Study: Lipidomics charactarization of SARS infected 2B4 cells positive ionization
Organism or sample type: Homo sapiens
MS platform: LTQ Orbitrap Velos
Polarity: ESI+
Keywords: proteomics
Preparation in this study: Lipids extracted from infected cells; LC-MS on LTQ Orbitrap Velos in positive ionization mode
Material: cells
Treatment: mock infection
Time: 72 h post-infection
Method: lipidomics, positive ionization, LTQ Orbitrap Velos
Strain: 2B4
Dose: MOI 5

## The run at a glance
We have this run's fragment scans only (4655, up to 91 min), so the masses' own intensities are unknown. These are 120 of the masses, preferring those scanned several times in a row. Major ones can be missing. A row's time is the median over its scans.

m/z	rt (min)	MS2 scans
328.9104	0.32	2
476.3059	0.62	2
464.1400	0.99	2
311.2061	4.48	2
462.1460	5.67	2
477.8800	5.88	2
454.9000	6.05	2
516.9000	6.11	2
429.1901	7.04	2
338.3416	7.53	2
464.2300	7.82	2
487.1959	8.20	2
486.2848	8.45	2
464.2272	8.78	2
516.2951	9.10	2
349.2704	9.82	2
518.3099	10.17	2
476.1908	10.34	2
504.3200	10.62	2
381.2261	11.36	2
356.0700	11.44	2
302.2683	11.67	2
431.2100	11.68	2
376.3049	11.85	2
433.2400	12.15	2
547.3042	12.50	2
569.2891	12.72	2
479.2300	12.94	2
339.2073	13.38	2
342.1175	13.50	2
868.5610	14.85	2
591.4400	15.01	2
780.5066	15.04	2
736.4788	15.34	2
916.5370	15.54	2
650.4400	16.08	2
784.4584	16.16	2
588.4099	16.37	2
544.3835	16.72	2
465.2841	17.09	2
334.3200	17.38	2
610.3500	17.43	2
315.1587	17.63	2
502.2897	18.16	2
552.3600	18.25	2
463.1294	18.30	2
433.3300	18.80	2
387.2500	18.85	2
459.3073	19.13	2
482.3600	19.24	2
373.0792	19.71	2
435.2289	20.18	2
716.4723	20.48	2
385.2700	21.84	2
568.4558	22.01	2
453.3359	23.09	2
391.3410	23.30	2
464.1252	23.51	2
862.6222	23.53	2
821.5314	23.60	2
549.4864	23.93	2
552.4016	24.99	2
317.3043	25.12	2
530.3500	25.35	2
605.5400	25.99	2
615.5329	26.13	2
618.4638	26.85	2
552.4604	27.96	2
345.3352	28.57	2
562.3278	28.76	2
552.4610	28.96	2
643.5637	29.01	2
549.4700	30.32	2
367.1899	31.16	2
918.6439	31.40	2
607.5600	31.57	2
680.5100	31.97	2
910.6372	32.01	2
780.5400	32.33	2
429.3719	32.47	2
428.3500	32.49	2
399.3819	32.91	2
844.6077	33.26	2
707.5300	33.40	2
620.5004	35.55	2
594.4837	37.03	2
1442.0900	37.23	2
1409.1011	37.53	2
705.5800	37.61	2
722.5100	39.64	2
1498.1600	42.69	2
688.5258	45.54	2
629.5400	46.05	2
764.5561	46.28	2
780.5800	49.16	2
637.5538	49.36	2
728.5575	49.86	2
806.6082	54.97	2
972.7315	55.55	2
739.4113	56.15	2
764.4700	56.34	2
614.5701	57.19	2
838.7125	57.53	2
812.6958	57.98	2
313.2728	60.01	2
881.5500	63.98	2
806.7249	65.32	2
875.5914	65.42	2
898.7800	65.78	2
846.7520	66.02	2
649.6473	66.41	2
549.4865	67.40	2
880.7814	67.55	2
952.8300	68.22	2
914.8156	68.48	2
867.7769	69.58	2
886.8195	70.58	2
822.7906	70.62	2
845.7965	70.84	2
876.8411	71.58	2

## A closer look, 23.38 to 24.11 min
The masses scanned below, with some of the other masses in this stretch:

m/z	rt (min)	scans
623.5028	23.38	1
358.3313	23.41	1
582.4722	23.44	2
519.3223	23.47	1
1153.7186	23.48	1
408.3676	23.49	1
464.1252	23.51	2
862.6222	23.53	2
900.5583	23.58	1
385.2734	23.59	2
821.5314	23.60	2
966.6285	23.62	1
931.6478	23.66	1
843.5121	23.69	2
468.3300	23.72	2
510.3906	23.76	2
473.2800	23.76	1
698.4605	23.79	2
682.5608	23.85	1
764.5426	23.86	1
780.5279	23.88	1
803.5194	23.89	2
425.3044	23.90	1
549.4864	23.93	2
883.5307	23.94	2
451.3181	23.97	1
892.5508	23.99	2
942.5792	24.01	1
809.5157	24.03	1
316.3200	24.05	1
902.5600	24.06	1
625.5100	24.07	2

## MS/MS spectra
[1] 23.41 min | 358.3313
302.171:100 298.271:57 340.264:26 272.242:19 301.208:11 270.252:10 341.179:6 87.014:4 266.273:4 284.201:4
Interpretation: Tentative composition C21H44NO3+. Some main peaks are unassigned, so the spectrum may be mixed.

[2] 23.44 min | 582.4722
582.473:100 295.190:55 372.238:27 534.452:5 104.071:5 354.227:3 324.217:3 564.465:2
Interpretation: Tentative composition C34H64NO6+. This scan alone may not settle the call.

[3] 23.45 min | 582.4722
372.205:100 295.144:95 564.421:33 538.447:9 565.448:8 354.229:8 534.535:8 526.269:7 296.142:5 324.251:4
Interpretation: Tentative composition C34H64NO6+. This scan alone may not settle the call.

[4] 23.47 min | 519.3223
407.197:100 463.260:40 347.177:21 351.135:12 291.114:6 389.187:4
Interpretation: Formula candidates: C32H43N2O4+ 0.14. Neutral losses: C4H8 to 463.260.

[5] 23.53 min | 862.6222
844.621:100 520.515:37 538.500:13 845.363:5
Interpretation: Tentative composition C46H88NO13+. This scan alone may not settle the call.

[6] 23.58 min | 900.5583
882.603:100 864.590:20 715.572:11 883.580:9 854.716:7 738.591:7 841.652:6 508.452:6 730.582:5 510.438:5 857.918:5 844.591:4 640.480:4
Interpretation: Tentative composition C47H83NO13P+. Another ion of the same compound would help confirm this.

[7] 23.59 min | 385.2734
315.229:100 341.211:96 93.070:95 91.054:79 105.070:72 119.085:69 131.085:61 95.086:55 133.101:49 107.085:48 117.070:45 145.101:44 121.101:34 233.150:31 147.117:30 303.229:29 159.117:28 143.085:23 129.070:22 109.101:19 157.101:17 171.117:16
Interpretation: Ion formula C25H37O3+; adduct and structure open.

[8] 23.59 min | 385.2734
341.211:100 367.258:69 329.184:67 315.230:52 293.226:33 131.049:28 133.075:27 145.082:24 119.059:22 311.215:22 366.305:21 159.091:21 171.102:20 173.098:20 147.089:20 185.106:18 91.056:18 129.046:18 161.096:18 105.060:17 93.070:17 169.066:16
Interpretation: Fragments: 341.211 C22H29O3+, 315.230 C21H31O2+. Tentative composition C25H37O3+. Some main peaks are unassigned, so the spectrum may be mixed.

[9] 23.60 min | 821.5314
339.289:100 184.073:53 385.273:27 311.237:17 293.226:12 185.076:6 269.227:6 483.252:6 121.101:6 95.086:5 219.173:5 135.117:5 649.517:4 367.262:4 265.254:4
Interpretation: Small ions: 121.101 C9H13+, 95.086 C7H11+.

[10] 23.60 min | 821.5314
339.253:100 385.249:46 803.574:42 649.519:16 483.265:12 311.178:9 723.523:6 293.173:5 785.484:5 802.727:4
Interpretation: Assigned ions: 385.249 C21H38O4P+, 339.253 C20H35O4+. Tentative composition C46H78O10P+.

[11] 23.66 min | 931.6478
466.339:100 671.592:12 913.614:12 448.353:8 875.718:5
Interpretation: Tentatively the lipid LPE O-18:1 (C23H48NO6P, [2M+H]+). Another ion of the same compound would help confirm this.

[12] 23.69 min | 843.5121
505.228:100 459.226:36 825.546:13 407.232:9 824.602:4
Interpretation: Tentative composition C46H77NaO10P+. This scan alone may not settle the call.

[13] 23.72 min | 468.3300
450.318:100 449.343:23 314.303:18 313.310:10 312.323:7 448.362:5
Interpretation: No confident match or formula.

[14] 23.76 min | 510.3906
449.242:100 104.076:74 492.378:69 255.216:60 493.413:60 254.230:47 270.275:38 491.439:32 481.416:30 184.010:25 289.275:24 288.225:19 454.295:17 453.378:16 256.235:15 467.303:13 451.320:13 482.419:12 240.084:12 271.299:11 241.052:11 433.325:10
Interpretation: Fragments: 451.320 C23H48O6P+, 289.275 C17H37O3+, 271.299 C18H39O+. Tentative composition C26H57NO6P+.

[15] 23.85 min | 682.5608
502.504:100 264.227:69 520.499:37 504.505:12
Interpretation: Reads as inorganic or metal-containing ion.

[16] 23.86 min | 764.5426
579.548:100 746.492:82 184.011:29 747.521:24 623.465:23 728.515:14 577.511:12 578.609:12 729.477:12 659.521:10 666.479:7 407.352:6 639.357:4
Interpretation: Tentative composition C40H79NO10P+. This scan alone may not settle the call.

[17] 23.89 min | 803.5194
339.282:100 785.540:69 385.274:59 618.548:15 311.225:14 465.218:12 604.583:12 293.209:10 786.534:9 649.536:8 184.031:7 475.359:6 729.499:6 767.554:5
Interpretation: Peaks explained: 649.536 C40H73O6+, 475.359 C33H47O2+, 385.274 C25H37O3+. Tentative composition C46H76O9P+.

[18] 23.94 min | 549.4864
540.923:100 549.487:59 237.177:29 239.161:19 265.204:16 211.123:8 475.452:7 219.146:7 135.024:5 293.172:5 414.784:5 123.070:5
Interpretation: Ion formula C35H65O4+; adduct and structure open. This scan alone may not settle the call. Some main peaks are unassigned, so the spectrum may be mixed.

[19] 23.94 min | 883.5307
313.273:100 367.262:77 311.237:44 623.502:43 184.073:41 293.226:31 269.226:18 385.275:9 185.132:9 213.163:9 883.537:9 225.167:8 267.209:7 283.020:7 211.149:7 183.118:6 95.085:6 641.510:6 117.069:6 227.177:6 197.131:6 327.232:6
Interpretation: Small ions: 117.069 C9H9+, 95.085 C7H11+.

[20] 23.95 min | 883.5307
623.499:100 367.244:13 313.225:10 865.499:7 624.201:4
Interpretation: Tentatively the lipid PI 38:6 (C47H79O13P, [M+H]+). This scan alone may not settle the call.

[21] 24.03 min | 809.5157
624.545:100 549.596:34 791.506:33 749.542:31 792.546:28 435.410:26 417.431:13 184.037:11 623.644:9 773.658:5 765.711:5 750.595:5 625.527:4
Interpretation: Tentative composition C41H78O13P+. This scan alone may not settle the call.

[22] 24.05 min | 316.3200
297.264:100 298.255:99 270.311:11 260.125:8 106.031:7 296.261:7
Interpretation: Tentative composition C19H42NO2+. This scan alone may not settle the call. Some main peaks are unassigned, so the spectrum may be mixed.

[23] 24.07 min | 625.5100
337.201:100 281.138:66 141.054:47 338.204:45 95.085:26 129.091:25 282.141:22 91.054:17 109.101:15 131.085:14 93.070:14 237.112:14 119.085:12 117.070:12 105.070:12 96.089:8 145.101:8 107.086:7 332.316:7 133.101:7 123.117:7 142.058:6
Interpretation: Small ions: 131.085 C10H11+, 109.101 C8H13+, 95.085 C7H11+, 93.070 C7H9+, 91.054 C7H7+. Commonly read as 91.054 (benzyl or tropylium), though other structures fit.

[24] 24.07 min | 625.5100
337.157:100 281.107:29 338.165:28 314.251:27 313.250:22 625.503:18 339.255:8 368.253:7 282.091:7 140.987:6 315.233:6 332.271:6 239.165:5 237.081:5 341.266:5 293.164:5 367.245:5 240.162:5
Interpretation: Tentative composition C41H67O4+. What was isolated is the M+2 isotope of that ion.

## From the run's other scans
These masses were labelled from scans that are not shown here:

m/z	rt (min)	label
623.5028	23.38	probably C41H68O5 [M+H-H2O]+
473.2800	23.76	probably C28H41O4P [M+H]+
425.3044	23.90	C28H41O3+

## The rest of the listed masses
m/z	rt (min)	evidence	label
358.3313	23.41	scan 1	tentatively C21H44NO3+ (the spectrum may be mixed)
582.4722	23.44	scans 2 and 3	tentatively C34H64NO6+
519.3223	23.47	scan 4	not assigned
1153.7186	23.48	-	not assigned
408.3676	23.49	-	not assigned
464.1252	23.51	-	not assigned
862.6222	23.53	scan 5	tentatively C46H88NO13+
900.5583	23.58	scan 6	tentatively C47H83NO13P+
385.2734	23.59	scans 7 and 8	C25H37O3+
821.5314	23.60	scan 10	tentatively C46H78O10P+
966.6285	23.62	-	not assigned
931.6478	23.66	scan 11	tentatively LPE O-18:1, C23H48NO6P [2M+H]+
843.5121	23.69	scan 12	tentatively C46H77NaO10P+
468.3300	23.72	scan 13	not assigned
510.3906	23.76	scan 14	tentatively C26H57NO6P+
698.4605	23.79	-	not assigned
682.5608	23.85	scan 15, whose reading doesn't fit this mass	not assigned
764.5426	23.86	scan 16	tentatively C40H79NO10P+
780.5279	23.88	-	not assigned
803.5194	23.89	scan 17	tentatively C46H76O9P+
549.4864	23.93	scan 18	probably C35H65O4+ (the spectrum may be mixed)
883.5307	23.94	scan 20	tentatively PI 38:6, C47H79O13P [M+H]+
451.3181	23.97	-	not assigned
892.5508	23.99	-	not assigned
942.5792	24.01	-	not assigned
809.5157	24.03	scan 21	tentatively C41H78O13P+
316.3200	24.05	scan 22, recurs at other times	tentatively C19H42NO2+ (the spectrum may be mixed) (perhaps background, or a peak's tail)
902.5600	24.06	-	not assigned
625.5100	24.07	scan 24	perhaps an isotope peak of C41H67O4+